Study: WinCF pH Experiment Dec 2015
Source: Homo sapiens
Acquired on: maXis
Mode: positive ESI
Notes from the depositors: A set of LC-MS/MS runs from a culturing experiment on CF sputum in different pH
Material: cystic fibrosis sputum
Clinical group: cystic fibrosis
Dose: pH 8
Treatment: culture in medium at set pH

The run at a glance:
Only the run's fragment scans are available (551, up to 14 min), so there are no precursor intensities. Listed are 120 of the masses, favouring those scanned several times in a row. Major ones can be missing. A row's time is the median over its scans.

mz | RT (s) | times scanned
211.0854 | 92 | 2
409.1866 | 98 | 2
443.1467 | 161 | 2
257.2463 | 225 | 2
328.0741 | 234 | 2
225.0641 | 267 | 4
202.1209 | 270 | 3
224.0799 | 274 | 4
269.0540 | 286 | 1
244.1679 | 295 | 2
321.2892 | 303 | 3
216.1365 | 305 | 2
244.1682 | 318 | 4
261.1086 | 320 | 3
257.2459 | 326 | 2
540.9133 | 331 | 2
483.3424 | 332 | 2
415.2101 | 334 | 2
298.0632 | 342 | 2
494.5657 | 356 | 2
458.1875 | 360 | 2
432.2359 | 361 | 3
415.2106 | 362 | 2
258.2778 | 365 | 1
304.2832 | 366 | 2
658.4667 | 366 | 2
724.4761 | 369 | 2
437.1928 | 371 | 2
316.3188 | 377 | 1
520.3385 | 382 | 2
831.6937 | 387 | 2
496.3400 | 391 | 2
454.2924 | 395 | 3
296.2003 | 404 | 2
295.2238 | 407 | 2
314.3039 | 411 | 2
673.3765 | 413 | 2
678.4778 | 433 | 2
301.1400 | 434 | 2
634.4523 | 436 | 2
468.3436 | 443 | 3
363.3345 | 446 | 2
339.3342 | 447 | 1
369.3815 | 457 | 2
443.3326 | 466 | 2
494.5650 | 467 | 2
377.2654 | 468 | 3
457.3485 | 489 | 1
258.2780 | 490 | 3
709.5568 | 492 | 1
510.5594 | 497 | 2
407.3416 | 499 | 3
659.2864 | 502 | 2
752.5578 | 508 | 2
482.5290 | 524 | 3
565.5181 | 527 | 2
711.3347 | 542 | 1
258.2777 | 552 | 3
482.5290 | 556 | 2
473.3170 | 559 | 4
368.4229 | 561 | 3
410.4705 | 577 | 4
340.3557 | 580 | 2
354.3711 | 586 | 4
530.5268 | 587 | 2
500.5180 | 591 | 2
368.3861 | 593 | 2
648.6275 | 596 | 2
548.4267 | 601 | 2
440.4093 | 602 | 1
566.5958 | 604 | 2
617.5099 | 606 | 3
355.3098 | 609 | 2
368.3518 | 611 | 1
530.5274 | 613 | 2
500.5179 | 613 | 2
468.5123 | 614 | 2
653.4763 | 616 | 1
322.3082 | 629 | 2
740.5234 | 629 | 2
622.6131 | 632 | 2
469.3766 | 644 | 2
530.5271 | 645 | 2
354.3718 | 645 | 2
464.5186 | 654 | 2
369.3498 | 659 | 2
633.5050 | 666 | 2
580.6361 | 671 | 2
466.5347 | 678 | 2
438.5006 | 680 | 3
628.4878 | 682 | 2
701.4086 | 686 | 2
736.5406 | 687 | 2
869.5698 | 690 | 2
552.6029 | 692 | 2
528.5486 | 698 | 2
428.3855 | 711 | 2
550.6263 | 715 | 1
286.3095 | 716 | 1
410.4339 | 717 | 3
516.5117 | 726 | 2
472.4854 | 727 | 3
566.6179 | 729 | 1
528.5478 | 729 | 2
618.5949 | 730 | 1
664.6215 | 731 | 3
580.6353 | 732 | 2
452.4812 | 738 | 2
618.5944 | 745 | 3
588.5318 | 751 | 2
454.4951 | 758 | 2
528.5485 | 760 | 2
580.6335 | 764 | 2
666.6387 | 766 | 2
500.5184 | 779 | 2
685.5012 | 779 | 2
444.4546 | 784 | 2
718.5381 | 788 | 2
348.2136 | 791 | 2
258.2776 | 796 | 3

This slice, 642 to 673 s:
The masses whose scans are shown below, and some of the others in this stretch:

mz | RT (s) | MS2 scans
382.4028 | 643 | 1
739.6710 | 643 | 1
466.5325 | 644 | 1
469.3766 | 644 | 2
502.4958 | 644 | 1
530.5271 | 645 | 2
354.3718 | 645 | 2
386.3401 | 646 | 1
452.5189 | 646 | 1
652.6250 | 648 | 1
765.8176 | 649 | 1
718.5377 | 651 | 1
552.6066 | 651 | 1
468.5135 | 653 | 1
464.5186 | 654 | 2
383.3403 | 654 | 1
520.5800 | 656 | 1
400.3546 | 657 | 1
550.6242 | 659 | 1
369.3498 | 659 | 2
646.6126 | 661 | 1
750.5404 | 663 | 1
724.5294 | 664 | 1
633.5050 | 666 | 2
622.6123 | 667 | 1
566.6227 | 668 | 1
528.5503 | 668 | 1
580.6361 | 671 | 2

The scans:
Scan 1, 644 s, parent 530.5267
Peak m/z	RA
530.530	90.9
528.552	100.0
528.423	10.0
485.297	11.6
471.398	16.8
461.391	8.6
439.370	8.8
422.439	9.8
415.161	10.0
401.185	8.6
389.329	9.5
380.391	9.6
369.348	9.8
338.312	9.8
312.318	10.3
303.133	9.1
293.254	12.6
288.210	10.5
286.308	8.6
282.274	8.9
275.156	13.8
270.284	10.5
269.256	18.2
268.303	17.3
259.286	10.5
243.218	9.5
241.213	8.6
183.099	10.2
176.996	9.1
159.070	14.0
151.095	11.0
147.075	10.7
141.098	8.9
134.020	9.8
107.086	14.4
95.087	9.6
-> Small ions: 147.075 C5H11N2O3+, 107.086 C8H11+.

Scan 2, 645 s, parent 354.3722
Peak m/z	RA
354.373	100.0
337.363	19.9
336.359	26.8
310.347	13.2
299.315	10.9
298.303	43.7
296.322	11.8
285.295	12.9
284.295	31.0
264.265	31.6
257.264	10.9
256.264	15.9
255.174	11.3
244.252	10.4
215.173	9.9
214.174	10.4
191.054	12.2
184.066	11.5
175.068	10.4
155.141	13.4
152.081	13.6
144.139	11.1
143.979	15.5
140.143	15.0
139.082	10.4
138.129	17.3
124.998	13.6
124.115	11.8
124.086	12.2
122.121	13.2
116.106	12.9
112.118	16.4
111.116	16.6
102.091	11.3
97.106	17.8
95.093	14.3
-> Best ion formula, uncertain: C23H48NO+. A better scan would help confirm this. Some main peaks are unassigned, so the spectrum may be mixed.

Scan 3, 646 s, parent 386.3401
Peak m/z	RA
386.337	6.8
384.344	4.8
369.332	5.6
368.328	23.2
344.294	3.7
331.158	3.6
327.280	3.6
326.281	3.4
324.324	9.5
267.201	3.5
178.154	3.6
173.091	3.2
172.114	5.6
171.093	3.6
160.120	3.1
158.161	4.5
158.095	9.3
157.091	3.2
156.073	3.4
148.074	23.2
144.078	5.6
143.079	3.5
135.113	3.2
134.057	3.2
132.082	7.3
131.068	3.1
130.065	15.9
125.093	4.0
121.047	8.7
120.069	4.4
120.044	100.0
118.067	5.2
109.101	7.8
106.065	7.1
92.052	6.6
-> Best ion formula, uncertain: C26H44NO+. Estimated probability 0.83.
Ranked candidates for C26H43NO [M+H]+: 18-(1H-indol-3-yl)octadecan-1-ol, OCCCCCCCCCCCCCCCCCCc1c[nH]c2ccccc12, p=0.08 | 2-octadecyl-1,2-dihydroindol-3-one, CCCCCCCCCCCCCCCCCCC1Nc2ccccc2C1=O, p=0.05 | 4-nonadecoxybenzonitrile, CCCCCCCCCCCCCCCCCCCOc1ccc(C#N)cc1 (in silico), p=0.04 | none of these, p=0.83
Peaks: 386.337: precursor | 368.328: C26H42N+ | 158.095: C11H12N+ | 148.074: C9H10NO+ | 130.065: C9H8N+ | 120.044: C7H6NO+ | 109.101: C8H13+ | 106.065: C7H8N+

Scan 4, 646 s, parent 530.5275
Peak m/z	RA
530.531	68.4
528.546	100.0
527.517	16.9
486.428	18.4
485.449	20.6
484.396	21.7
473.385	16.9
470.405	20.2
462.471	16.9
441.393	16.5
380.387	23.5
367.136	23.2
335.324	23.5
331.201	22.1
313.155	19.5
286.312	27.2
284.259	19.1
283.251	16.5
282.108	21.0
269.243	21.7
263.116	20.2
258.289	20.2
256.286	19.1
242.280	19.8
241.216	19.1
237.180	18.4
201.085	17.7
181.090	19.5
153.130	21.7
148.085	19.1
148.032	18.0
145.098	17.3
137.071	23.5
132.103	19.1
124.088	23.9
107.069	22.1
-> Small ions: 107.069 C4H11O3+.

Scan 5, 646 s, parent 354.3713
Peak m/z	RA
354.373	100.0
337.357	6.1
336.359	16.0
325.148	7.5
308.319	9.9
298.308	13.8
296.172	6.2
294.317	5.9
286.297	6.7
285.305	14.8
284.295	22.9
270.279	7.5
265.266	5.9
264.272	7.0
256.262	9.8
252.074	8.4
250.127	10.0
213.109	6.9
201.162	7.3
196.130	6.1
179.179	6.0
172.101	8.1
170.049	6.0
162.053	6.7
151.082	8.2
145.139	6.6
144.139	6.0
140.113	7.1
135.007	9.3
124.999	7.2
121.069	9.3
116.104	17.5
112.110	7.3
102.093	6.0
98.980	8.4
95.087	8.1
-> Best ion formula, uncertain: C23H48NO+.

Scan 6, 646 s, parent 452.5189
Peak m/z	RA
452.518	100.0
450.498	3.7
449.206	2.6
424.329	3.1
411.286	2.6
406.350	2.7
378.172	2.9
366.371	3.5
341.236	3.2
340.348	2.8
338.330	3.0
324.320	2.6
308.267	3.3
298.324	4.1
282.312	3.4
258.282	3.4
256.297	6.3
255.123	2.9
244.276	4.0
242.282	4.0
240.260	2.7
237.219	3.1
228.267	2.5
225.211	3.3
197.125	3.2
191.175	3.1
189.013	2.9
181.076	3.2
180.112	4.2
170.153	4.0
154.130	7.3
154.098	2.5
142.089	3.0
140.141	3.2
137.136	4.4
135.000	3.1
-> Best ion formula, uncertain: C31H66N+. A better scan would help confirm this.

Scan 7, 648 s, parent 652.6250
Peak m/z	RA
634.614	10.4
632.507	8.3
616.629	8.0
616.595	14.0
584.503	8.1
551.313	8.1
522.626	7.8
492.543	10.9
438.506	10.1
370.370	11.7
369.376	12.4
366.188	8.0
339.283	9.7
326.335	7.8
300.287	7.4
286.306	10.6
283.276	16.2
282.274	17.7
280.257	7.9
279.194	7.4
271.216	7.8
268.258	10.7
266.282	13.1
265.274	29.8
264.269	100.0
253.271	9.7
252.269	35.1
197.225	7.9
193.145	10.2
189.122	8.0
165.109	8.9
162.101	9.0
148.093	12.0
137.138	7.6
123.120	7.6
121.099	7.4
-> Best ion formula, uncertain: C41H82NO4+. A better scan would help confirm this. Estimated probability 0.84.
Peaks: 634.614: C41H80NO3+ | 300.287: C18H38NO2+ | 279.194: C17H27O3+ | 266.282: C18H36N+ | 264.269: C18H34N+ | 252.269: C17H34N+ | 197.225: C14H29+ | 193.145: C12H19NO+•

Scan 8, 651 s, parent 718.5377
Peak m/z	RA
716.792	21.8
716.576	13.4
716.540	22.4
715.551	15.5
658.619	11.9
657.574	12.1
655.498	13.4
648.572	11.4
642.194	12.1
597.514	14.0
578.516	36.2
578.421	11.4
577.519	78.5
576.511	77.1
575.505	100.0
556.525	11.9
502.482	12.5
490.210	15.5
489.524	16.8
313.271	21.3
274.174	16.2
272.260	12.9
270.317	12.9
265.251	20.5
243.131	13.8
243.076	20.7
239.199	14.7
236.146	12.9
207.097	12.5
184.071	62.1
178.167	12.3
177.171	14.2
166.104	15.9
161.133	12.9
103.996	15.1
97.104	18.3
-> Best ion formula, uncertain: C39H77NO8P+. Estimated probability 0.58. Likely class: Glycerophospholipids.
Peaks: 577.519: C37H69O4+ | 576.511: C33H71NO4P+ | 575.505: C37H67O4+ | 556.525: C34H70NO4+ | 502.482: C30H64NO4+ | 313.271: C19H37O3+ | 265.251: C18H33O+ | 243.076: C11H16O4P+ | 239.199: C15H27O2+ | 161.133: C12H17+

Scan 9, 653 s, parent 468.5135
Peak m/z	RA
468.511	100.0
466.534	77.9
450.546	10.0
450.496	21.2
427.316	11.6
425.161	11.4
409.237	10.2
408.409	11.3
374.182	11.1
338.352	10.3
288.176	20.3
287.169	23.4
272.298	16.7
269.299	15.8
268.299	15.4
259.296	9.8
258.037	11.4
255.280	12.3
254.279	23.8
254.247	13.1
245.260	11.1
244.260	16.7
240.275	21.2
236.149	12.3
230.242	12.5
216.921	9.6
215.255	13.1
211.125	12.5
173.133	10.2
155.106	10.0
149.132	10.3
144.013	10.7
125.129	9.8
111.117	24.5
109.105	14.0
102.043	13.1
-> Small ions: 173.133 C13H17+, 149.132 C11H17+, 111.117 C8H15+.

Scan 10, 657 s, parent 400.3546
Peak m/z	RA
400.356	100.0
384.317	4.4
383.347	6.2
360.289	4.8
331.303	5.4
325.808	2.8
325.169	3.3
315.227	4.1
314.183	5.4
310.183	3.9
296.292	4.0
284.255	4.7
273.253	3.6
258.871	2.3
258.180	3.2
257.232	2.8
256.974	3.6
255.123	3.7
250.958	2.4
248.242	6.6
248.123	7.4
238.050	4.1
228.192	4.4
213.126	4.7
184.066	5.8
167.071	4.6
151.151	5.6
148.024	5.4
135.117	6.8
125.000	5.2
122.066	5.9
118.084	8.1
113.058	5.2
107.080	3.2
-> Best ion formula, uncertain: C27H46NO+. A better scan would help confirm this.

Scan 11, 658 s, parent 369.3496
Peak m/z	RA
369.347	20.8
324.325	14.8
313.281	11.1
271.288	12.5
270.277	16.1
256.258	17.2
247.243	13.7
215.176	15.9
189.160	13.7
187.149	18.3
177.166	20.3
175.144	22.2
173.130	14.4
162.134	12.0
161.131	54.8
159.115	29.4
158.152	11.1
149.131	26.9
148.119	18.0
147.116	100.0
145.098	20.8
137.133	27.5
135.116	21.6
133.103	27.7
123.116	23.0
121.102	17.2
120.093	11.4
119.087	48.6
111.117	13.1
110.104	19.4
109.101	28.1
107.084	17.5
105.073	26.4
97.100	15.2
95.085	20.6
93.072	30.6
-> Composition C27H45+; not identified further.

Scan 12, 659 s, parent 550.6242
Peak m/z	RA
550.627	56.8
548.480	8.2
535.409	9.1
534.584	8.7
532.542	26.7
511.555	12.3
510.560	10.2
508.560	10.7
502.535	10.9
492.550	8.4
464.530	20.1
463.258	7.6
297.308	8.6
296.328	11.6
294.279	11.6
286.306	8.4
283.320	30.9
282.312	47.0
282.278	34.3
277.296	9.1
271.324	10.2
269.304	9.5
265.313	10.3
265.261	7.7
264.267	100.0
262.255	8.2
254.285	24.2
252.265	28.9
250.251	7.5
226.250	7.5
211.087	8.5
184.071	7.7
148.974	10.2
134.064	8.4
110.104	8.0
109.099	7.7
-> Best ion formula, uncertain: C38H80N+.

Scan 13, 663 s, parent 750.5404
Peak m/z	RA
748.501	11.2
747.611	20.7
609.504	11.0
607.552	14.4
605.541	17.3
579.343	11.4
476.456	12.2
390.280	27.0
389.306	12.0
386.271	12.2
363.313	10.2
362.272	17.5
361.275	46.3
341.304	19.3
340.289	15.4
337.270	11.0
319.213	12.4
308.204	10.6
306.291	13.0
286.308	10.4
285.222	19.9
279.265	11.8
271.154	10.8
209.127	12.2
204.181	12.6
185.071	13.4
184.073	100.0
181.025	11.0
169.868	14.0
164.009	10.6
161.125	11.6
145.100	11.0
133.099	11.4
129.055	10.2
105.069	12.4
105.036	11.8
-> Best ion formula, uncertain: C43H77NO7P+. Estimated probability 0.58. Likely class: Glycerophospholipids.
Peaks: 579.343: C32H52O7P+ | 390.280: C27H36NO+ | 341.304: C21H41O3+ | 337.270: C21H37O3+ | 319.213: C19H29NO3+• | 286.308: C18H40NO+ | 285.222: C20H29O+ | 181.025: C5H10O5P+ | 164.009: C4H7NO4P+ | 145.100: C11H13+ | 129.055: C6H9O3+ | 105.069: C8H9+

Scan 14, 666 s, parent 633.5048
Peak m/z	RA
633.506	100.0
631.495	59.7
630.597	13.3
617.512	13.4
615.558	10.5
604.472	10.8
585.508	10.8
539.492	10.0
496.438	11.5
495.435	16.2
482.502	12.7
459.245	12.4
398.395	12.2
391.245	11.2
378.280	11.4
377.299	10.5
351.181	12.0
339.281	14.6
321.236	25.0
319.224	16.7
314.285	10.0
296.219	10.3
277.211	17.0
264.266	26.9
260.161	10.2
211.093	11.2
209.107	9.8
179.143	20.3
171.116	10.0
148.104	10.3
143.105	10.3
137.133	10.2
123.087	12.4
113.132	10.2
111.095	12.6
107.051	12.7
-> Best ion formula, uncertain: C39H69O6+. The call may need more than this one scan.

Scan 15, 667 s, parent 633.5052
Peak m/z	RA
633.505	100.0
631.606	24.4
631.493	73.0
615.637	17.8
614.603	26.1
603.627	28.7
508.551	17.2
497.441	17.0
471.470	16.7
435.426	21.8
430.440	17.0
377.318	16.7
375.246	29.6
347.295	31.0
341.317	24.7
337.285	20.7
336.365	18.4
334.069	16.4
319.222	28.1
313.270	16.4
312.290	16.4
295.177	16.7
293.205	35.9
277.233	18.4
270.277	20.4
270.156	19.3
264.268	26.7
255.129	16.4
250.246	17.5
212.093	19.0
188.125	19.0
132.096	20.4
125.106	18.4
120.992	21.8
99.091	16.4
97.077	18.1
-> Small ions: 125.106 C7H13N2+, 99.091 C5H11N2+, 97.077 C5H9N2+.

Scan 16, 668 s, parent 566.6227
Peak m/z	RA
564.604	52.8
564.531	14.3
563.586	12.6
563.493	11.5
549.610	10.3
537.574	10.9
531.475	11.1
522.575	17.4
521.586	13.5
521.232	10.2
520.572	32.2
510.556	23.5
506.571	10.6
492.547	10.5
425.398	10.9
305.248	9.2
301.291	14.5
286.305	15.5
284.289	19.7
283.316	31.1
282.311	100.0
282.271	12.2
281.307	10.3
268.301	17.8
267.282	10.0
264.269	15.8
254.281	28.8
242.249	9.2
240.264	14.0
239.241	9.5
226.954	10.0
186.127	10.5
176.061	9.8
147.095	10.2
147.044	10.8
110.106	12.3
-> Best ion formula, uncertain: C38H80NO+. A better scan would help confirm this. Some main peaks are unassigned, so the spectrum may be mixed.

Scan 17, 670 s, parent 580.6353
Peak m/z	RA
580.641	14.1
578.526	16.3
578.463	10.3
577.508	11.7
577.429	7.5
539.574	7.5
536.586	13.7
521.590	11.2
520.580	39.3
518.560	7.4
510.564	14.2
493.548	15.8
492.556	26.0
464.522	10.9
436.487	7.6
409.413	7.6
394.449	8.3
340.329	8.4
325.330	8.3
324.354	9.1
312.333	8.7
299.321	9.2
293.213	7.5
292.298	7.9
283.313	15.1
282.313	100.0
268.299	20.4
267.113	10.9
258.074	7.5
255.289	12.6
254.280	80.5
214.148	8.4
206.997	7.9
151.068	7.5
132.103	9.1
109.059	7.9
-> Best ion formula, uncertain: C39H82NO+.

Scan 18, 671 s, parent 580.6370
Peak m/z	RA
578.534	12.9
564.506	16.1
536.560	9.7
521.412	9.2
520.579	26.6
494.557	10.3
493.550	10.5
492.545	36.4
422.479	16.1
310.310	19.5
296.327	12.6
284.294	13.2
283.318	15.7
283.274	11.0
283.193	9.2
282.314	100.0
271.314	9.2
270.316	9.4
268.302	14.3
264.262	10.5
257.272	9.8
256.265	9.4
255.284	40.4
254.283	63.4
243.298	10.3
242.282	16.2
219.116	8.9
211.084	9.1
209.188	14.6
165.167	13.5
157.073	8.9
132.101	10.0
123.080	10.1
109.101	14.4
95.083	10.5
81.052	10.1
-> Best ion formula, uncertain: C39H82NO+. Estimated probability 0.55.
Peaks: 520.579: C36H74N+ | 492.545: C34H70N+ | 284.294: C18H38NO+ | 282.314: C19H40N+ | 270.316: C18H40N+ | 254.283: C17H36N+ | 242.282: C16H36N+ | 109.101: C8H13+

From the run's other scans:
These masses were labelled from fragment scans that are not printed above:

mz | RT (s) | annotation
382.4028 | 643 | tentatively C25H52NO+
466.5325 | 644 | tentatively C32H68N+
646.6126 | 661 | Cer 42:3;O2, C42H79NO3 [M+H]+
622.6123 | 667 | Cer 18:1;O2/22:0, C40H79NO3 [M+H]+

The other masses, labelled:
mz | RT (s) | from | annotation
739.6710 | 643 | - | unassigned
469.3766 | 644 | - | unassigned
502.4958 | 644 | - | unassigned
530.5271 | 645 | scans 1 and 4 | unassigned
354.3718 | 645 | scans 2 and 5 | tentatively C23H48NO+ (the spectrum may be mixed)
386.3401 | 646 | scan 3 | tentatively C26H44NO+
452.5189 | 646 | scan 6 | tentatively C31H66N+
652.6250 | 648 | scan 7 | tentatively C41H82NO4+
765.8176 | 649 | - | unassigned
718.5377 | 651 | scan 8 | tentatively C39H77NO8P+
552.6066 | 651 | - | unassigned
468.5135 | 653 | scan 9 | unassigned
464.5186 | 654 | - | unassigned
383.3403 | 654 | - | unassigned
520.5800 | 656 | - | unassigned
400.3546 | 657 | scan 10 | tentatively C27H46NO+
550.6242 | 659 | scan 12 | tentatively C38H80N+
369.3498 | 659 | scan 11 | probably C27H45+
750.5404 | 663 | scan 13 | tentatively C43H77NO7P+
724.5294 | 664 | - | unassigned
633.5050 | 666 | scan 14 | tentatively C39H69O6+
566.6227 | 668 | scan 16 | tentatively C38H80NO+ (the spectrum may be mixed)
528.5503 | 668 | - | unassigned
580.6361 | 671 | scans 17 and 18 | tentatively C39H82NO+